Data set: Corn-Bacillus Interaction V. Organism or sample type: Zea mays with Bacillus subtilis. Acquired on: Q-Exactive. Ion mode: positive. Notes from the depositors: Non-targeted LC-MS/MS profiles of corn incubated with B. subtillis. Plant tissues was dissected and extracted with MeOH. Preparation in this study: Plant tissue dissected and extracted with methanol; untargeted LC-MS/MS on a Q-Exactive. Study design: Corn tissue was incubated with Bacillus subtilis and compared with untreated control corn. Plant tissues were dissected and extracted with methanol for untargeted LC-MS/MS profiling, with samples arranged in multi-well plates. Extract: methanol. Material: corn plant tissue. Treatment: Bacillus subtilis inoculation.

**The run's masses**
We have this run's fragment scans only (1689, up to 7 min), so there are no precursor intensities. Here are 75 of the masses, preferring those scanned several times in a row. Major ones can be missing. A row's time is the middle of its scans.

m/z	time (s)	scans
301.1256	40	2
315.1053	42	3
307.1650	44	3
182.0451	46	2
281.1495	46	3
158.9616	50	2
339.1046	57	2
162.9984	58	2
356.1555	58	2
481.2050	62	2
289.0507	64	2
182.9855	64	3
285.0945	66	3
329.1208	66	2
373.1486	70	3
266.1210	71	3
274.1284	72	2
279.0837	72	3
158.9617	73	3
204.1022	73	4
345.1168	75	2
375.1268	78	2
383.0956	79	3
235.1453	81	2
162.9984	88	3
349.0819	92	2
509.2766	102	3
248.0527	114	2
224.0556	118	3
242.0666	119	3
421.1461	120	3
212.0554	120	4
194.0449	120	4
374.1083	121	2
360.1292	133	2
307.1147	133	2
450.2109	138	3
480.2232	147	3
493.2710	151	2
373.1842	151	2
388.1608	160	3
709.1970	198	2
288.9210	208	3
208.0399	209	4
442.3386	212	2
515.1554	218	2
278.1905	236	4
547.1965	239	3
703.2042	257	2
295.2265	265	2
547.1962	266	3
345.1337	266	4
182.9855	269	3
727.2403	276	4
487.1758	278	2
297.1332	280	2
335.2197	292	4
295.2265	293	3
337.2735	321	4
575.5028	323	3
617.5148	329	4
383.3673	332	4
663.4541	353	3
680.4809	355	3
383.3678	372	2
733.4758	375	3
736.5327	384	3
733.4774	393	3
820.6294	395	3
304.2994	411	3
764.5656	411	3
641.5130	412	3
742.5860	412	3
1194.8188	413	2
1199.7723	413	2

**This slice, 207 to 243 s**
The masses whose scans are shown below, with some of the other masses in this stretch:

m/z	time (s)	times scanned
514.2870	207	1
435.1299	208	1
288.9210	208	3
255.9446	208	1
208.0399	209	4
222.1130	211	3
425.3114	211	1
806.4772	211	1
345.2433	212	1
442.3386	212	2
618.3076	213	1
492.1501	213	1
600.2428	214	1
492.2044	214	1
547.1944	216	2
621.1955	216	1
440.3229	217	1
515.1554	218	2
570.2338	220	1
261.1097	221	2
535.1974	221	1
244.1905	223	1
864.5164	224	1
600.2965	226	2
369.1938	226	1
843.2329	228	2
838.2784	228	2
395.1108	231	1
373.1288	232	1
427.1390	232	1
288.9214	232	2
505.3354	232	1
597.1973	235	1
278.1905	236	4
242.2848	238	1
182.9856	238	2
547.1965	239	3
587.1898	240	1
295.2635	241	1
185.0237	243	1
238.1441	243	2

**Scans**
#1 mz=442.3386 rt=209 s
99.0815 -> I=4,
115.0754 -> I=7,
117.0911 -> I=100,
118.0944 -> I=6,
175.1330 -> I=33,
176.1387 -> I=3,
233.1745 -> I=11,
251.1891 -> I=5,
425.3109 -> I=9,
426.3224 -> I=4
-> [M+NH4]+ of C21H44O8, probably PPG (7), CC(O)COC(C)COC(C)COC(C)COC(C)COC(C)COC(C)CO. (p = 0.76).
Assigned peaks: m/z 115.0754 C6H11O2+; m/z 117.0911 C6H13O2+; m/z 175.1330 C9H19O3+; m/z 233.1745 C12H25O4+; m/z 425.3109 C21H45O8+ loss of NH3
Ranked candidates for C21H44O8 [M+NH4]+: PPG (7), CC(O)COC(C)COC(C)COC(C)COC(C)COC(C)COC(C)CO, p=0.76; CC(O)COCC(C)OCC(C)OCC(C)OCC(C)OCC(C)OCC(C)O, p=0.04; none of these, p=0.20

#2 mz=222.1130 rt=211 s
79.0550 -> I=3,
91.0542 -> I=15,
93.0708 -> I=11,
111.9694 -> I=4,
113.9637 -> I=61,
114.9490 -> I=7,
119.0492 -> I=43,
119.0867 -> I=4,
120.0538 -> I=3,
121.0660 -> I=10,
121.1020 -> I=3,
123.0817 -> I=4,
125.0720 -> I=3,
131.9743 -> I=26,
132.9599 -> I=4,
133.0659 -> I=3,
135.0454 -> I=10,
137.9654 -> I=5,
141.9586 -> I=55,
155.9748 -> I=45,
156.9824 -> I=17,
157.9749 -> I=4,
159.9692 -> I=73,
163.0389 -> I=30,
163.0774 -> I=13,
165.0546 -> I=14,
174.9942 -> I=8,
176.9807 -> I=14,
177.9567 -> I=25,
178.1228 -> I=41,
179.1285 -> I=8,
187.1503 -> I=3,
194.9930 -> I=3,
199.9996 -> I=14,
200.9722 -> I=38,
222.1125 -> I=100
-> Tentative composition C12H16NO3+. A better scan would help confirm this. Much of the strong signal is not assigned to this ion.

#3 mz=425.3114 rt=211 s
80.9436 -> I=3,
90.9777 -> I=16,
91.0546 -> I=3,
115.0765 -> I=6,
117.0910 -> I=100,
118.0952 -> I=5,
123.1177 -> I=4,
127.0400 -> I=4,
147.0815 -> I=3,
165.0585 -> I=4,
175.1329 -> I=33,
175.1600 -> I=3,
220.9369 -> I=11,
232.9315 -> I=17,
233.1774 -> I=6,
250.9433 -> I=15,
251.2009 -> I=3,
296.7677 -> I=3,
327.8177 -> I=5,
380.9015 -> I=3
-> Elutes with scan 1, and together they fit one molecule, C21H44O8, as [M+NH4]+ there and [M+H]+ here. [M+H]+ of C21H44O8, probably PPG (7), CC(O)COC(C)COC(C)COC(C)COC(C)COC(C)COC(C)CO. (p = 0.76).
Assigned peaks: m/z 117.0910 C6H13O2+; m/z 127.0400 C6H7O3+; m/z 175.1329 C9H19O3+
Ranked candidates for C21H44O8 [M+H]+: PPG (7), CC(O)COC(C)COC(C)COC(C)COC(C)COC(C)COC(C)CO, p=0.76; CC(O)COCC(C)OCC(C)OCC(C)OCC(C)OCC(C)OCC(C)O, p=0.04; none of these, p=0.20

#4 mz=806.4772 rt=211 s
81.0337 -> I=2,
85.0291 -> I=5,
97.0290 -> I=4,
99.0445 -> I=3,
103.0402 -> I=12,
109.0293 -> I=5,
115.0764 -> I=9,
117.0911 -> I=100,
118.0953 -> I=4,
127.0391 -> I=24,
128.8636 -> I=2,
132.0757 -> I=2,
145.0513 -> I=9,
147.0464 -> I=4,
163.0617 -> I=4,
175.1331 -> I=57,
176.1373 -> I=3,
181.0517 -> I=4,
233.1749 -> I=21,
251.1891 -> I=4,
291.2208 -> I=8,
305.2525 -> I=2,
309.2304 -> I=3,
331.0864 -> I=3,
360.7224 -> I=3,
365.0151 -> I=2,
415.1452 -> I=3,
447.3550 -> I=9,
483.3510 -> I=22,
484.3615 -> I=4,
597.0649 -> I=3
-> Small ions: 127.0391 C6H7O3+, 117.0911 C6H13O2+.

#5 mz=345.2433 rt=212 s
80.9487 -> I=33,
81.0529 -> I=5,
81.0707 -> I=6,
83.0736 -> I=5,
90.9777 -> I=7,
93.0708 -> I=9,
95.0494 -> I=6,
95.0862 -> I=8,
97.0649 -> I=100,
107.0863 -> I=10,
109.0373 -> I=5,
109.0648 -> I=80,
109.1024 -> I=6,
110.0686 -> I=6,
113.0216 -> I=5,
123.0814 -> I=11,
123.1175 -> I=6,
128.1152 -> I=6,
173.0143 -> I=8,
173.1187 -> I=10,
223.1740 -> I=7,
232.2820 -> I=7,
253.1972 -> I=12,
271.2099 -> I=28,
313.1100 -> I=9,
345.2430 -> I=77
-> [M+H]+ of C22H32O3; best candidate, uncertain: 3-oxo-23,24-bisnor-4-cholenoate, CC(C(=O)O)C1CCC2C3CCC4=CC(=O)CCC4(C)C3CCC12C. A better scan would help confirm this. (p = 0.50).
Assigned peaks: m/z 81.0707 C6H9+; m/z 93.0708 C7H9+; m/z 95.0494 C6H7O+; m/z 95.0862 C7H11+; m/z 97.0649 C6H9O+; m/z 107.0863 C8H11+; m/z 109.0648 C7H9O+; m/z 123.0814 C8H11O+; m/z 123.1175 C9H15+; m/z 345.2430 C22H33O3+ (precursor)
Ranked candidates for C22H32O3 [M+H]+: 3-oxo-23,24-bisnor-4-cholenoate, CC(C(=O)O)C1CCC2C3CCC4=CC(=O)CCC4(C)C3CCC12C, p=0.50; CC(O)(C=O)C1CCC2C3CCC4=CC(=O)CCC4(C)C3CCC21C, p=0.05; Testosterone propionate, CCC(=O)OC1CCC2C3CC=C4CC(=O)CCC4(C)C3CCC12C, p=0.04; none of these, p=0.41

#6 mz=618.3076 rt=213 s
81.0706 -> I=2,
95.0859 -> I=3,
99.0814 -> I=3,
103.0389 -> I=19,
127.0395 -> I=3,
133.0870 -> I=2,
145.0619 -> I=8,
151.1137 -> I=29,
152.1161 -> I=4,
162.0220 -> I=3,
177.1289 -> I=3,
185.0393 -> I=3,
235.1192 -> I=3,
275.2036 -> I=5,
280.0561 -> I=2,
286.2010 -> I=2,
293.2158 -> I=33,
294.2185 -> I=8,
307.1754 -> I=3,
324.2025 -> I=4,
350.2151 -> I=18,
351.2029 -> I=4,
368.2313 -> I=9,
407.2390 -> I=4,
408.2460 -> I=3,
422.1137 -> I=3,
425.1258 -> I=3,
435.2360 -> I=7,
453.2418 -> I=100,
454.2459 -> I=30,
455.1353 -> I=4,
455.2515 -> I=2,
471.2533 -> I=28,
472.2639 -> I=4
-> Tentative composition C28H48N3O10S+. (p = 0.67).
Assigned peaks: m/z 103.0389 C4H7O3+; m/z 275.2036 C15H31O2S+; m/z 293.2158 C15H33O3S+; m/z 350.2151 C20H32NO2S+; m/z 453.2418 C23H37N2O5S+ loss of C5H11NO5; m/z 471.2533 C23H39N2O6S+ loss of C5H9NO4
Ranked candidates for C28H47N3O10S [M+H]+: CCCCCC(O)C(C=CC(=O)CCCCCCCC(=O)O)SCC(NC(=O)CCC(N)C(=O)O)C(=O)NCC(=O)O (in silico), p=0.13; none of these, p=0.87

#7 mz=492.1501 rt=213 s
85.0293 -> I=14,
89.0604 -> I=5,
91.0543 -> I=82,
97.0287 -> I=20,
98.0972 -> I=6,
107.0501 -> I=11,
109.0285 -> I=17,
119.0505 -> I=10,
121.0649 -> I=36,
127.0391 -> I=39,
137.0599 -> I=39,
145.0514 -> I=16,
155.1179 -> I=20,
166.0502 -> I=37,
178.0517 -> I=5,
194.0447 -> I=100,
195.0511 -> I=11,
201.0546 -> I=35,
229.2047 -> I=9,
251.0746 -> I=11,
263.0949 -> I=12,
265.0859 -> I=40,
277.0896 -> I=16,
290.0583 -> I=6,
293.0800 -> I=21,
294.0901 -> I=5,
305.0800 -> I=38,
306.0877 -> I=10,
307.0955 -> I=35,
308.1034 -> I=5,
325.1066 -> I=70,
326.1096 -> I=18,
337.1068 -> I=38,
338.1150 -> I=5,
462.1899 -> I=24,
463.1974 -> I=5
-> Small ions: 127.0391 C6H7O3+, 121.0649 C8H9O+, 109.0285 C6H5O2+, 98.0972 C6H12N+, 97.0287 C5H5O2+, 91.0543 C7H7+, 85.0293 C4H5O2+.

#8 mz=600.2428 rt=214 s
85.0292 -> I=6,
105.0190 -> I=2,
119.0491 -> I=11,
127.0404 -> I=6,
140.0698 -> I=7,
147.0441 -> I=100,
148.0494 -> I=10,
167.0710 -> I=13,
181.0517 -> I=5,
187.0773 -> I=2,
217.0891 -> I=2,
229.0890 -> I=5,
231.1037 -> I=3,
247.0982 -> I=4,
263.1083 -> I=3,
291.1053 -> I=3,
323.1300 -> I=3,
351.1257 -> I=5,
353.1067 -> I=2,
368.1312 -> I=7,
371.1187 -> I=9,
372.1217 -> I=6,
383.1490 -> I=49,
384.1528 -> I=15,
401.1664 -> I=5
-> Tentative composition C31H38NO11+. This ion alone may not settle the call. (p = 0.57).
Assigned peaks: m/z 85.0292 C4H5O2+; m/z 119.0491 C8H7O+; m/z 147.0441 C9H7O2+; m/z 167.0710 C9H11O3+; m/z 383.1490 C22H23O6+

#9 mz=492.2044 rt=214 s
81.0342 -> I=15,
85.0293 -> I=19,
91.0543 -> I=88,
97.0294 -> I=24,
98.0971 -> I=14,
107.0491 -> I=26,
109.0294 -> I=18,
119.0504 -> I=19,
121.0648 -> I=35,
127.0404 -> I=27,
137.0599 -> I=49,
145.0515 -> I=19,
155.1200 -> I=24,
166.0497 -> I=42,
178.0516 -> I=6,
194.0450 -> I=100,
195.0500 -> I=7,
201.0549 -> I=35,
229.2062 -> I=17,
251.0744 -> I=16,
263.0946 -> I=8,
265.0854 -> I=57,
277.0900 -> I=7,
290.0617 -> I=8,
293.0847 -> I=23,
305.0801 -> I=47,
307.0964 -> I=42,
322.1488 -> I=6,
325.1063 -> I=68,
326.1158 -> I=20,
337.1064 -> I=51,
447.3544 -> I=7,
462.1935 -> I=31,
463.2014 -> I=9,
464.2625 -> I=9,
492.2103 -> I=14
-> Ion C28H30NO7+, likely [M+H]+ of C28H29NO7; structure open. A better scan would help confirm this. (p = 0.79).
Assigned peaks: m/z 81.0342 C5H5O+; m/z 85.0293 C4H5O2+; m/z 91.0543 C7H7+; m/z 97.0294 C5H5O2+; m/z 98.0971 C6H12N+; m/z 107.0491 C7H7O+; m/z 109.0294 C6H5O2+; m/z 121.0648 C8H9O+; m/z 137.0599 C8H9O2+; m/z 145.0515 C9H7NO+•; m/z 166.0497 C8H8NO3+; m/z 194.0450 C9H8NO4+; m/z 201.0549 C12H9O3+; m/z 265.0854 C17H13O3+; m/z 305.0801 C19H13O4+ loss of C9H17NO3; m/z 307.0964 C19H15O4+ loss of C9H15NO3; m/z 325.1063 C19H17O5+ loss of C9H13NO2; m/z 326.1158 C19H18O5+•; m/z 337.1064 C20H17O5+ loss of C8H13NO2; m/z 462.1935 C27H28NO6+ loss of CH2O
Ranked candidates for C28H29NO7 [M+H]+: COc1cc(C2Oc3c(OC)cc(C=CC(=O)NCCc4ccc(O)cc4)cc3C2CO)ccc1O, p=0.39; none of these, p=0.61

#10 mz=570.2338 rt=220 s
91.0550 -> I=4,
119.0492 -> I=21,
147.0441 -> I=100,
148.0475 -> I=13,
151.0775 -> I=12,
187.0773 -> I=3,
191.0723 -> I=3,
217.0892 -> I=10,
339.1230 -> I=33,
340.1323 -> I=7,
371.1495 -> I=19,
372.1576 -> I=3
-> Ion C30H36NO10+, likely [M+NH4]+ of C30H32O10; structure open. (p = 0.97).
Assigned peaks: m/z 119.0492 C8H7O+; m/z 147.0441 C9H7O2+; m/z 339.1230 C20H19O5+; m/z 371.1495 C21H23O6+ loss of C9H13NO4

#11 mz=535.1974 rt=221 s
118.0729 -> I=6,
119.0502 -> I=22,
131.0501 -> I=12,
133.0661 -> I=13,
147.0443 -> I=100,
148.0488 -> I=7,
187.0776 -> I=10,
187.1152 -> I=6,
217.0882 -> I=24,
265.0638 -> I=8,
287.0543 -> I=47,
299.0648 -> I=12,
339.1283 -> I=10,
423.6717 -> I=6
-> Tentative composition C30H31O9+. (p = 0.87).
Assigned peaks: m/z 131.0501 C9H7O+; m/z 147.0443 C9H7O2+; m/z 287.0543 C15H11O6+

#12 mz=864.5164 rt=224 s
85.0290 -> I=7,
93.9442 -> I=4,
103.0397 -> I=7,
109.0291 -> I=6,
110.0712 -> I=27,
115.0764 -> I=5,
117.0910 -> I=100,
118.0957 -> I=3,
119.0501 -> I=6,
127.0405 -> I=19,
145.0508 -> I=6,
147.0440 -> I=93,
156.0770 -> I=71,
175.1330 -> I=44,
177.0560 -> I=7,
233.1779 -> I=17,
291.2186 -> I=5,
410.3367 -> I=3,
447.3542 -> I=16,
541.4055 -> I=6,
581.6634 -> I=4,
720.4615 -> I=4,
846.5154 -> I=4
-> Small ions: 110.0712 C5H8N3+, 109.0291 C6H5O2+, 103.0397 C4H7O3+, 85.0290 C4H5O2+.

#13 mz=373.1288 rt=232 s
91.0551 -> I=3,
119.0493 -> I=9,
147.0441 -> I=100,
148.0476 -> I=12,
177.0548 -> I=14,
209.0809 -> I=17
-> Ion C20H21O7+, likely [M+H]+ of C20H20O7; structure open. (p = 0.90).
Assigned peaks: m/z 119.0493 C8H7O+; m/z 147.0441 C9H7O2+; m/z 177.0548 C10H9O3+ loss of C10H12O4; m/z 209.0809 C11H13O4+ loss of C9H8O3

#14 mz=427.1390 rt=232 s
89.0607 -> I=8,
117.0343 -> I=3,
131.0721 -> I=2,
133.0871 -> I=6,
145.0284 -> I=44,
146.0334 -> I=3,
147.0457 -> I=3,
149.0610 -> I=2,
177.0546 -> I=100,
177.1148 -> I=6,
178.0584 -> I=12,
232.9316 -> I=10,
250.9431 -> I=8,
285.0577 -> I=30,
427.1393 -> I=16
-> The ion is C23H23O8+. This ion alone may not settle the call. (p = 0.98).
Assigned peaks: m/z 89.0607 C4H9O2+; m/z 145.0284 C9H5O2+; m/z 177.0546 C10H9O3+; m/z 427.1393 C23H23O8+ (precursor)

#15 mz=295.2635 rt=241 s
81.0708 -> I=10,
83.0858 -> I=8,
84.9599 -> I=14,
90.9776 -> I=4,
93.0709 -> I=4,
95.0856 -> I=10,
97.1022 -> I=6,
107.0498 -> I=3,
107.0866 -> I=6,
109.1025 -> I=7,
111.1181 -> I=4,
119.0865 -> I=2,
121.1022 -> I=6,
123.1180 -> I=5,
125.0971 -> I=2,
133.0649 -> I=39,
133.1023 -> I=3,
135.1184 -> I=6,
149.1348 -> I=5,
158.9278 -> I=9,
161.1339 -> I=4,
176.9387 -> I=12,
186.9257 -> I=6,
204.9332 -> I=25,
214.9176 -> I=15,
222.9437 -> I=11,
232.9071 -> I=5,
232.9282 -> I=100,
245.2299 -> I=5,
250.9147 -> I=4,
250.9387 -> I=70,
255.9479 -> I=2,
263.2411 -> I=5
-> Small ions: 95.0856 C7H11+, 83.0858 C6H11+.

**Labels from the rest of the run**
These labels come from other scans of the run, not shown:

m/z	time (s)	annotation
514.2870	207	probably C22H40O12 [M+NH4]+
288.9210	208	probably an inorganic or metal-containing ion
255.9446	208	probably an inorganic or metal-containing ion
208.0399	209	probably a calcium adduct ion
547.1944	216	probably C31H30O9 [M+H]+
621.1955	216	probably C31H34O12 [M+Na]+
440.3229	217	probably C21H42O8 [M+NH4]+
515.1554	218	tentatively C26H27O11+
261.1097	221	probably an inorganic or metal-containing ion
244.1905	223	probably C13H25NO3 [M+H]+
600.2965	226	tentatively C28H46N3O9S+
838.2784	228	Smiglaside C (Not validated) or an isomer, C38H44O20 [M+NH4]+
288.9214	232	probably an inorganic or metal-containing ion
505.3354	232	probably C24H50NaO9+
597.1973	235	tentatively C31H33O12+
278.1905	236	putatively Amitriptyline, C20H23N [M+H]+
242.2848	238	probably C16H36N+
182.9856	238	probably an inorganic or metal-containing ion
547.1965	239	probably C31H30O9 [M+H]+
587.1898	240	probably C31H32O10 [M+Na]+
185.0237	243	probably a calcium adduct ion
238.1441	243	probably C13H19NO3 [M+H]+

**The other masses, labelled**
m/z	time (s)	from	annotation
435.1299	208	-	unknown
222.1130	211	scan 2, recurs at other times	tentatively C12H16NO3+ (the spectrum may be mixed) (perhaps background, or a peak's tail)
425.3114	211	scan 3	likely PPG (7), C21H44O8 [M+H]+, usually a lab contaminant
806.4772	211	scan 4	unknown
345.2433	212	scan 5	tentatively 3-oxo-23,24-bisnor-4-cholenoate, C22H32O3 [M+H]+
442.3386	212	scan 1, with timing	probably [M+NH4]+ of the molecule that gives 425.3114 (likely PPG (7)), usually a lab contaminant
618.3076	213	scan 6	tentatively C28H48N3O10S+
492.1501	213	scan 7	unknown
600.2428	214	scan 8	tentatively C31H38NO11+
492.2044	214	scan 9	probably C28H29NO7 [M+H]+
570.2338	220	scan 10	probably C30H32O10 [M+NH4]+
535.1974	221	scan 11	tentatively C30H31O9+
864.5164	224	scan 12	unknown
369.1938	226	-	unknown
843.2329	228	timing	probably [M+Na]+ of the molecule that gives 838.2784 (Smiglaside C (Not validated) or an isomer)
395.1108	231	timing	probably [M+Na]+ of the molecule that gives 373.1288 (C20H20O7)
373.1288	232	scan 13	probably C20H20O7 [M+H]+
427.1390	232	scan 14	probably C23H23O8+
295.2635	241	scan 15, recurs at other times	unknown (perhaps background, or a peak's tail)

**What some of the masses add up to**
- At 211 s, 2 masses probably come from one molecule, likely PPG (7) (C21H44O8), usually a lab contaminant: 425.3114 [M+H]+ and 442.3386 [M+NH4]+.
- At 228 s, 2 masses probably come from one molecule, Smiglaside C (Not validated) or an isomer (C38H44O20): 838.2784 [M+NH4]+ and 843.2329 [M+Na]+.
- At 232 s, 2 masses probably come from one molecule, C20H20O7: 373.1288 [M+H]+ and 395.1108 [M+Na]+.